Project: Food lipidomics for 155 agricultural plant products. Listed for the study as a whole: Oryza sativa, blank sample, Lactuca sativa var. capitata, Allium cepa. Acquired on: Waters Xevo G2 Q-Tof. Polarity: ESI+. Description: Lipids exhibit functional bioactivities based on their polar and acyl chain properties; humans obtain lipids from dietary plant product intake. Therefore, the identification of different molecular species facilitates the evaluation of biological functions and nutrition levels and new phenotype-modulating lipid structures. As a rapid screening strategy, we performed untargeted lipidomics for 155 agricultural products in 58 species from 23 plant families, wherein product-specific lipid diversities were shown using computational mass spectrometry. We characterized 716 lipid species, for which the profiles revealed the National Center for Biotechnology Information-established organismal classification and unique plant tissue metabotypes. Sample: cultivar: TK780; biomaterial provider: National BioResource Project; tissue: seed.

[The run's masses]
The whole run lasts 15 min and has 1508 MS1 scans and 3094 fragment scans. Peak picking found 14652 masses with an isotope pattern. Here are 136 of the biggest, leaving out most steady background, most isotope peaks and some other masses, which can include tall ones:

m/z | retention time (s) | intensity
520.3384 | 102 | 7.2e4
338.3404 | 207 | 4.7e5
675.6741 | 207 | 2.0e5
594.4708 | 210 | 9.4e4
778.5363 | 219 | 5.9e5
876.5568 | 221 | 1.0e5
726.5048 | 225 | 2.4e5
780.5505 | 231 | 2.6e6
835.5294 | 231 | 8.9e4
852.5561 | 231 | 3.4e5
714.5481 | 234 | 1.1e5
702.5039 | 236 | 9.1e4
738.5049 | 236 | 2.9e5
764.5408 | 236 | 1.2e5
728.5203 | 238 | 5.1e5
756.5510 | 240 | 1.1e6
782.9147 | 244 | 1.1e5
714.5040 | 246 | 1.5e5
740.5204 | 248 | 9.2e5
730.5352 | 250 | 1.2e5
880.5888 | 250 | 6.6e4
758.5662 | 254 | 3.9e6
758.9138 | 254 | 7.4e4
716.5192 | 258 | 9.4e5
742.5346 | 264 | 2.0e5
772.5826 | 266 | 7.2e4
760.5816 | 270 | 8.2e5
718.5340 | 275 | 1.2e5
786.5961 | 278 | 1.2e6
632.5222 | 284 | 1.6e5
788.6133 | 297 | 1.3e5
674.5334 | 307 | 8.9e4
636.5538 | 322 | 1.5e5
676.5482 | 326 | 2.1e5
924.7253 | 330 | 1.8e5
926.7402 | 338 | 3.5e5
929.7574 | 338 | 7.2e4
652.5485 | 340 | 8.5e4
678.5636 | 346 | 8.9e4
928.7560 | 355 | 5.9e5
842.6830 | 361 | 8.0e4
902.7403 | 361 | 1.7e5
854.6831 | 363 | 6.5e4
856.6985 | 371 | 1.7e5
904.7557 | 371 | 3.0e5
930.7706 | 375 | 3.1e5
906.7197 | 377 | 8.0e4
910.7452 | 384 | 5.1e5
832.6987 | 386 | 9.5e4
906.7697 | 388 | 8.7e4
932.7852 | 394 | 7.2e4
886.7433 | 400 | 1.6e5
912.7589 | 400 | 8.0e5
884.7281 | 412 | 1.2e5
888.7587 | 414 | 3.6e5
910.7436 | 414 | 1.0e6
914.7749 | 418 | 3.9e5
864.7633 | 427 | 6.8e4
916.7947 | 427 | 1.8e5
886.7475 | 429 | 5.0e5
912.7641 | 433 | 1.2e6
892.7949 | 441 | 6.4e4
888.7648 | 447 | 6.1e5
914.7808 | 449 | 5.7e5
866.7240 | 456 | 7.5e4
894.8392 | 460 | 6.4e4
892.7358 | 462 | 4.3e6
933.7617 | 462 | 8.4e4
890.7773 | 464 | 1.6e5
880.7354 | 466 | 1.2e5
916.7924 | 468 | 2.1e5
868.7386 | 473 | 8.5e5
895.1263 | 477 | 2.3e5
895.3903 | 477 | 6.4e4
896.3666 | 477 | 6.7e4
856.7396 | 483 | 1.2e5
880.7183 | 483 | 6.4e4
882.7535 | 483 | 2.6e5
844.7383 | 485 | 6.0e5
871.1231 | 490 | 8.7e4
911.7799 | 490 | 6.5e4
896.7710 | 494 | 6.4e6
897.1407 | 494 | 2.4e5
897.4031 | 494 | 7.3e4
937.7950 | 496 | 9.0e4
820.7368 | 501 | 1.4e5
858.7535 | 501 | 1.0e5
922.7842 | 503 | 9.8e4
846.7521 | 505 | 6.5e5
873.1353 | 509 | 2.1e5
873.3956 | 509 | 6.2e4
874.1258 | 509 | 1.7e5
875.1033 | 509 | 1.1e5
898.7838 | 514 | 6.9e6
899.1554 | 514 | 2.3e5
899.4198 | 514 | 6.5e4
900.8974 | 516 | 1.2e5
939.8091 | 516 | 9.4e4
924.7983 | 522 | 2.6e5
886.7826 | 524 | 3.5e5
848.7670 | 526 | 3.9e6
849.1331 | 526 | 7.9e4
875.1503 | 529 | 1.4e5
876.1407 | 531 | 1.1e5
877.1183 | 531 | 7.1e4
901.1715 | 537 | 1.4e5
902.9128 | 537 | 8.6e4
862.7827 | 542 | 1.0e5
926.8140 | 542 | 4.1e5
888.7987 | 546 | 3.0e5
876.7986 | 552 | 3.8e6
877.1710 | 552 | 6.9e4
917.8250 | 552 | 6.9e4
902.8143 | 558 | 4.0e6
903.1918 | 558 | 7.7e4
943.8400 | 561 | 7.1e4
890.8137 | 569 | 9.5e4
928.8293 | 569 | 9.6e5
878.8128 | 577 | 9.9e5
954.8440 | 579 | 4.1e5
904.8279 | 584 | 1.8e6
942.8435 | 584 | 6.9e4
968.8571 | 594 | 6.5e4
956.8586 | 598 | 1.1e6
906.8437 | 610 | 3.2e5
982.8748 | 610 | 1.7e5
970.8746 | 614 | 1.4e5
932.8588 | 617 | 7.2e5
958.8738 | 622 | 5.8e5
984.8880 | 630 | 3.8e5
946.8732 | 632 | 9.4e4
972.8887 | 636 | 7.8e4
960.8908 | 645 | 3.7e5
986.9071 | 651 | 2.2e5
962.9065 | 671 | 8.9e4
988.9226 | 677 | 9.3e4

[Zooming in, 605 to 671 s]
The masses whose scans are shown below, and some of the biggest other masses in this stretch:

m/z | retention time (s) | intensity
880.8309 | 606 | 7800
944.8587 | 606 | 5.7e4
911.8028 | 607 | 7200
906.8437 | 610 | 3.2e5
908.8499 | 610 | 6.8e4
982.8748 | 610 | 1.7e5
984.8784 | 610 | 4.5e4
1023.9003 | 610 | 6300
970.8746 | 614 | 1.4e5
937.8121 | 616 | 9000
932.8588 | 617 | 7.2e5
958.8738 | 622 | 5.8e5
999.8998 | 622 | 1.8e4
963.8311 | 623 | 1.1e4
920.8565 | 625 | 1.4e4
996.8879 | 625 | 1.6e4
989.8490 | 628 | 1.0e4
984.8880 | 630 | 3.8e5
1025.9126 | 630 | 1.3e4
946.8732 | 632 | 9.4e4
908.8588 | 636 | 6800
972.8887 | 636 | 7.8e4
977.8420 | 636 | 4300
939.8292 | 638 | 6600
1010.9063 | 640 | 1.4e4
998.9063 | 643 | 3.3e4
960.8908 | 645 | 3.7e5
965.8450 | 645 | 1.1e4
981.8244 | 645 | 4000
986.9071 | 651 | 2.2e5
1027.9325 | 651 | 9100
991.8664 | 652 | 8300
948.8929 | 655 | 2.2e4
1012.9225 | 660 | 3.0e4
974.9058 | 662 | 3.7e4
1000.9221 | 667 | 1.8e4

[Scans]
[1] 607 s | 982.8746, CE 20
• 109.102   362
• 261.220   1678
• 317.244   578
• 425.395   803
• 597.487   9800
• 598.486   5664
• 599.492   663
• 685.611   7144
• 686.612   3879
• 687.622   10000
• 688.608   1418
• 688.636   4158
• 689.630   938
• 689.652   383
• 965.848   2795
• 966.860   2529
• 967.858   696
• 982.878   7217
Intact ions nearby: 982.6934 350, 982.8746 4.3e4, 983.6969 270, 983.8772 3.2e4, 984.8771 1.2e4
Composition C63H116NO6+; not identified further. Confidence 1.00. Class: Glycerolipids.
Annotated peaks: 261.220 C18H29O+ | 597.487 C39H65O4+ | 598.486 C38H64NO4+ | 685.611 C45H81O4+ | 686.612 C44H80NO4+ | 688.636 C45H84O4+• | 965.848 C63H113O6+ (loss of NH3) | 966.860 C63H114O6+• | 982.878 C63H116NO6+ (precursor)

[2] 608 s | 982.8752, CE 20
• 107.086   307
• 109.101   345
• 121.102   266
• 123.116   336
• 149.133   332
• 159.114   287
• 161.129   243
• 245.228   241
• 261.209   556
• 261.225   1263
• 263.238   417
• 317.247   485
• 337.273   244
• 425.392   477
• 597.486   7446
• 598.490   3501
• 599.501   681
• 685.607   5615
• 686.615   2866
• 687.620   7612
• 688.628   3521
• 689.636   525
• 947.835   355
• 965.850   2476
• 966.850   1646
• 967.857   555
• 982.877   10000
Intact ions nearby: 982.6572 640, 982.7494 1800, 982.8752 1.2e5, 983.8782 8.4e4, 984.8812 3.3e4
Composition C63H116NO6+; not identified further. Confidence 1.00. Class: Glycerolipids.
Annotated peaks: 107.086 C8H11+ | 109.101 C8H13+ | 123.116 C9H15+ | 149.133 C11H17+ | 263.238 C18H31O+ | 317.247 C21H33O2+ | 597.486 C39H65O4+ | 599.501 C39H67O4+ | 687.620 C44H81NO4+• | 688.628 C44H82NO4+ | 965.850 C63H113O6+ (loss of NH3) | 966.850 C62H112NO6+ (loss of CH4) | 982.877 C63H116NO6+ (precursor)

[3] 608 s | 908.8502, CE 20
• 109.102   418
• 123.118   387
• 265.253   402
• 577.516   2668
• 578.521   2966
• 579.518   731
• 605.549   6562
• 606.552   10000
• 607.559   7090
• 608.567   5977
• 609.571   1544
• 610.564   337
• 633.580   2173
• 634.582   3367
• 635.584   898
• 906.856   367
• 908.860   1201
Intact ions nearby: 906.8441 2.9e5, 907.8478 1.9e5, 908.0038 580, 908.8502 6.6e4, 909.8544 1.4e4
Composition C57H112NO6+; not identified further. The selected precursor is its M+2 isotope peak.

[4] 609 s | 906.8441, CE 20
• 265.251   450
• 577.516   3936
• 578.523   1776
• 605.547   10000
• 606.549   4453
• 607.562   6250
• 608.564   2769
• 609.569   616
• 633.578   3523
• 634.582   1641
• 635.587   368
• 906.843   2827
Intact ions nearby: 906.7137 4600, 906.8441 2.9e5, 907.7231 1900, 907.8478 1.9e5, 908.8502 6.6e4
Composition C57H112NO6+; not identified further. Confidence 1.00. Class: Glycerolipids.
Annotated peaks: 265.251 C18H33O+ | 577.516 C37H69O4+ | 605.547 C39H73O4+ | 906.843 C57H112NO6+ (precursor)

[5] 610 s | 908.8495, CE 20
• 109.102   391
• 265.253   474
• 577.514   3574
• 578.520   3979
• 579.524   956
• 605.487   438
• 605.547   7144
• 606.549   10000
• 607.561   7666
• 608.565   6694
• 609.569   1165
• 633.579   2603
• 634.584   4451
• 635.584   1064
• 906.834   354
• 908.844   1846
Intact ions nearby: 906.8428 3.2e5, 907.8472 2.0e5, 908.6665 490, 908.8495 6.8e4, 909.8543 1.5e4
Ion formula probably C57H112NO6+. The selected precursor is its M+2 isotope peak.

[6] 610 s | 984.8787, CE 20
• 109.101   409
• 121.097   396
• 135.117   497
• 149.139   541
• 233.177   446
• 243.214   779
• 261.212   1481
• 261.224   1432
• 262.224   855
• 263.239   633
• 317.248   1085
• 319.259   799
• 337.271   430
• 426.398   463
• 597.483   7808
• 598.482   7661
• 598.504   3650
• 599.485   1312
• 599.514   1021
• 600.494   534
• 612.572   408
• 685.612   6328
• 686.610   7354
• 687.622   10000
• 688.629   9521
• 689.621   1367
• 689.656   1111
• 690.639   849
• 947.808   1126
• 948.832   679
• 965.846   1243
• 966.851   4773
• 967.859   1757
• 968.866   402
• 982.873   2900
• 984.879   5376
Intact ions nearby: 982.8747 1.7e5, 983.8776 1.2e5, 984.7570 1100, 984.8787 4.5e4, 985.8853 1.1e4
Composition C63H116NO6+; not identified further. Confidence 0.95. Class: Glycerolipids. The selected precursor is its M+2 isotope peak.

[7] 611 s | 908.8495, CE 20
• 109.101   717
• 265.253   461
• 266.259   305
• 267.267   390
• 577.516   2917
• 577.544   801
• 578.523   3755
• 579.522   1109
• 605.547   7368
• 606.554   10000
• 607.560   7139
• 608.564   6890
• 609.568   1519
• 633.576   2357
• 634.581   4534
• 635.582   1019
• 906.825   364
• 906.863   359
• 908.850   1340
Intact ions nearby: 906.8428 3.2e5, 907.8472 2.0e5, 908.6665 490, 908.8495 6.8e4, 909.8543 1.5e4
Ion formula probably C57H112NO6+. Confidence 0.89. Class: Glycerolipids. The selected precursor is its M+2 isotope peak.

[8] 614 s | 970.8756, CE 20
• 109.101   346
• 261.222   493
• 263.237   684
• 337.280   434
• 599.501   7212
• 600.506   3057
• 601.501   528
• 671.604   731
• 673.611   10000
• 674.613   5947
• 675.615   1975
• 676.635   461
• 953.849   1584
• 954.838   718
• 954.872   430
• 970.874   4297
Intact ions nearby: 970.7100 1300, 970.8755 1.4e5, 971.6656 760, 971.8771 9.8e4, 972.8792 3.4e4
[M+NH4]+ of TG 59:4, C62H112O6 (rule-based lipid annotation).
Annotated peaks: 261.222 C18H29O+ | 263.237 C18H31O+ | 599.501 C39H67O4+ | 673.611 C44H81O4+ | 953.849 C62H113O6+ (loss of NH3) | 970.874 C62H116NO6+ (precursor)

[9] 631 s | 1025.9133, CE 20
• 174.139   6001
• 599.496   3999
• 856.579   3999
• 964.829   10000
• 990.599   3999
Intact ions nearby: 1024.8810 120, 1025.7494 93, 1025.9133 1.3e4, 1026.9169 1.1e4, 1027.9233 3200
Ion formula probably C65H121N2O6+. This ion alone may not settle the call.

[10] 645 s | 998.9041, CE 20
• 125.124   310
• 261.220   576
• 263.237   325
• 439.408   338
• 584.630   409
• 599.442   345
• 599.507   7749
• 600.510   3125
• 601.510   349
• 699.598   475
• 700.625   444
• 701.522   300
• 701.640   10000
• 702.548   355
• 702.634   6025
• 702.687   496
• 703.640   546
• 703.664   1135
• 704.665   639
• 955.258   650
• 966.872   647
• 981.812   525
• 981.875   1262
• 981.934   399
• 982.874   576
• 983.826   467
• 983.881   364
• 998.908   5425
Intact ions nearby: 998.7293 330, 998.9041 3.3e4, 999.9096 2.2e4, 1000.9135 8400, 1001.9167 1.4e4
Lipid: TG 61:4 (C64H116O6, [M+NH4]+).
Annotated peaks: 261.220 C18H29O+ | 599.507 C39H67O4+ | 700.625 C45H82NO4+ | 703.664 C46H87O4+ | 982.874 C63H116NO6+ (loss of CH4) | 998.908 C64H120NO6+ (precursor)

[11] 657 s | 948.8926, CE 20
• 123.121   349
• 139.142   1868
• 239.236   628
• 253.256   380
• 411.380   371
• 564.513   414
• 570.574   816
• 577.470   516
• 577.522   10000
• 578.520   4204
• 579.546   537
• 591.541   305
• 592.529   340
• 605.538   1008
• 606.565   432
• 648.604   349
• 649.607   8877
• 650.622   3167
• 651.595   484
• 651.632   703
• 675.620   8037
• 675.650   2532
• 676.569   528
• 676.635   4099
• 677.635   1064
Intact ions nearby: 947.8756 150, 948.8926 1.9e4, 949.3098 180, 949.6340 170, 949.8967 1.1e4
Composition C60H118NO6+; not identified further. Confidence 1.00. Class: Glycerolipids.
Annotated peaks: 239.236 C16H31O+ | 577.522 C37H69O4+ | 605.538 C38H71NO4+• | 651.595 C41H79O5+ | 651.632 C42H83O4+ | 675.620 C43H81NO4+•

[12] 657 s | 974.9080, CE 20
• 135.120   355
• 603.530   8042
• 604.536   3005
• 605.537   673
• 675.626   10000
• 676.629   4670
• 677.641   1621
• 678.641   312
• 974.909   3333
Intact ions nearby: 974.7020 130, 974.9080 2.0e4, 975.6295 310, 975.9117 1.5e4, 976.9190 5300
Lipid: TG 59:2 (C62H116O6, [M+NH4]+).
Annotated peaks: 675.626 C44H83O4+ | 677.641 C44H85O4+ | 974.909 C62H120NO6+ (precursor)

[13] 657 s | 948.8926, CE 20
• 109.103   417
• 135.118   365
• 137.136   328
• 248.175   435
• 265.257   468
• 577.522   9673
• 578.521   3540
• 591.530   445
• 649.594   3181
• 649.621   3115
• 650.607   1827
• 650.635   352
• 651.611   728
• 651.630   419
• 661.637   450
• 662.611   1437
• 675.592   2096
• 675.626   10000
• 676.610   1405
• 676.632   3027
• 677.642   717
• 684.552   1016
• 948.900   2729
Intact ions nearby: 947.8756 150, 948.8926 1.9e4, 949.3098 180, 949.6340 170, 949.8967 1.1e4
Level 3: TG 57:1 | C60H114O6 | [M+NH4]+. Only the total of carbons and double bonds is known.
Annotated peaks: 577.522 C37H69O4+ | 650.607 C41H80NO4+ | 651.630 C42H83O4+ | 662.611 C42H80NO4+ | 675.626 C44H83O4+ | 677.642 C44H85O4+ | 948.900 C60H118NO6+ (precursor)

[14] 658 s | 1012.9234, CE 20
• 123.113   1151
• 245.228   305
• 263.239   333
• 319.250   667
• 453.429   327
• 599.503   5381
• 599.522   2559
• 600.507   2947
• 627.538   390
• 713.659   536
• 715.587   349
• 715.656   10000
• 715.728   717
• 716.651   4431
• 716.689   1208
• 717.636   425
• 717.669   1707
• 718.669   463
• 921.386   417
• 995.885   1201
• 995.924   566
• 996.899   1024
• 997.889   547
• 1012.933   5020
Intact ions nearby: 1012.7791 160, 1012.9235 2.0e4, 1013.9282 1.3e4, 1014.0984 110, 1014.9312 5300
Composition C65H122NO6+; not identified further. Confidence 1.00. Class: Glycerolipids.
Annotated peaks: 599.503 C39H67O4+ | 599.522 C36H71O6+ | 715.656 C47H87O4+ | 716.651 C46H86NO4+ | 716.689 C47H90NO3+ | 717.636 C46H85O5+ | 996.899 C64H118NO6+ (loss of CH4) | 1012.933 C65H122NO6+ (precursor)

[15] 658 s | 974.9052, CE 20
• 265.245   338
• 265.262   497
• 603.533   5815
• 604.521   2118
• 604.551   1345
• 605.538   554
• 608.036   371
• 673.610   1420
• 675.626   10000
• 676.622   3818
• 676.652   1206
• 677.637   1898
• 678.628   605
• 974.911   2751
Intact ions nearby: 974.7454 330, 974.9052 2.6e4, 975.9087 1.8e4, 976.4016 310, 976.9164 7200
Composition C62H120NO6+; not identified further. Confidence 1.00. Class: Glycerolipids.
Annotated peaks: 603.533 C39H71O4+ | 604.551 C35H74NO6+ | 673.610 C44H81O4+ | 675.626 C44H83O4+ | 676.622 C43H82NO4+ | 974.911 C62H120NO6+ (precursor)

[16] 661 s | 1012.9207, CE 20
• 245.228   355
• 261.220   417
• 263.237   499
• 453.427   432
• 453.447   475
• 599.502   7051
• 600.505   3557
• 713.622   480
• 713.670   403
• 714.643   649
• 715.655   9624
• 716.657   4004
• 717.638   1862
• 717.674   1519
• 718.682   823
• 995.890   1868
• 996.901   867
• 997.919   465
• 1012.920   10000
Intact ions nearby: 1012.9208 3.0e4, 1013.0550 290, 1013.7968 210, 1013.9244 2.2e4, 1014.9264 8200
Composition C65H122NO6+; not identified further.

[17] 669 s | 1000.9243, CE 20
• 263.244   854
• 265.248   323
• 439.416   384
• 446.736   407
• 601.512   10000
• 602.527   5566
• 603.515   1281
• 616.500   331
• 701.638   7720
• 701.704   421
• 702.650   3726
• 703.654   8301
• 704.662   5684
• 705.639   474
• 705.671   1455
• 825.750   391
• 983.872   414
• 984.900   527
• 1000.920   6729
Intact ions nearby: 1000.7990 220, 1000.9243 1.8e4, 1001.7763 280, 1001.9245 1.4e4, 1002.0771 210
Composition C64H122NO6+; not identified further. A better scan would help confirm this.

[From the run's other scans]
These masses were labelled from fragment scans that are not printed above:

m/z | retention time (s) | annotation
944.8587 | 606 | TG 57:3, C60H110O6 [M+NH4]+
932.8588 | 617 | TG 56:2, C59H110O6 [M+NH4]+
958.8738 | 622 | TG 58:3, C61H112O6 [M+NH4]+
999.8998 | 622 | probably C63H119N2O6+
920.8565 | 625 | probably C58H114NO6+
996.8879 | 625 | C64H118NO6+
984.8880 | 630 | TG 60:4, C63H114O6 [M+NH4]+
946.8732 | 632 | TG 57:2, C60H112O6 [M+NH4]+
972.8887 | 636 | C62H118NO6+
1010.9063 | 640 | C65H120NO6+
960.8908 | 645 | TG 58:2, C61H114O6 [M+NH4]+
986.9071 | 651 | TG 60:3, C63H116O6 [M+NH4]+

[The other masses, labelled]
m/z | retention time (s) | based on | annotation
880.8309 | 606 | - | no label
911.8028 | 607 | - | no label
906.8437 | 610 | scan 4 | C57H112NO6+
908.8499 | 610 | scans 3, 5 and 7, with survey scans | probably an isotope peak of 906.8437
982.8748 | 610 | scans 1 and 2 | C63H116NO6+
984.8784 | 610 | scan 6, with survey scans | probably an isotope peak of 982.8748
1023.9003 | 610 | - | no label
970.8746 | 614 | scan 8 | TG 59:4, C62H112O6 [M+NH4]+
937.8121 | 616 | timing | probably [M+Na]+ of the molecule that gives 932.8588 (TG 56:2)
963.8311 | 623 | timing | probably [M+Na]+ of the molecule that gives 958.8738 (TG 58:3)
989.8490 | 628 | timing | probably [M+Na]+ of the molecule that gives 984.8880 (TG 60:4)
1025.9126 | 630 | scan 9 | tentatively C65H121N2O6+
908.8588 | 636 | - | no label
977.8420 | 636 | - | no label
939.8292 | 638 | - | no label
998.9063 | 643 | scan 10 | TG 61:4, C64H116O6 [M+NH4]+
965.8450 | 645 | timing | probably [M+Na]+ of the molecule that gives 960.8908 (TG 58:2)
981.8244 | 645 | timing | probably [M+K]+ of the molecule that gives 960.8908 (TG 58:2)
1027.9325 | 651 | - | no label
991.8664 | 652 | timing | probably [M+Na]+ of the molecule that gives 986.9071 (TG 60:3)
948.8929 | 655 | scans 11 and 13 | TG 57:1, C60H114O6 [M+NH4]+
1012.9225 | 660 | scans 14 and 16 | C65H122NO6+
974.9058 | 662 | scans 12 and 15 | TG 59:2, C62H116O6 [M+NH4]+
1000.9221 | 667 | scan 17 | probably C64H122NO6+

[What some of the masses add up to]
- At 617 s, 2 masses probably come from one molecule, TG 56:2 (C59H110O6): 932.8588 [M+NH4]+ and 937.8121 [M+Na]+.
- At 622 s, 2 masses probably come from one molecule, TG 58:3 (C61H112O6): 958.8738 [M+NH4]+ and 963.8311 [M+Na]+.
- At 630 s, 2 masses probably come from one molecule, TG 60:4 (C63H114O6): 984.8880 [M+NH4]+ and 989.8490 [M+Na]+.
- At 645 s, 3 masses probably come from one molecule, TG 58:2 (C61H114O6): 960.8908 [M+NH4]+, 965.8450 [M+Na]+ and 981.8244 [M+K]+.
- At 651 s, 2 masses probably come from one molecule, TG 60:3 (C63H116O6): 986.9071 [M+NH4]+ and 991.8664 [M+Na]+.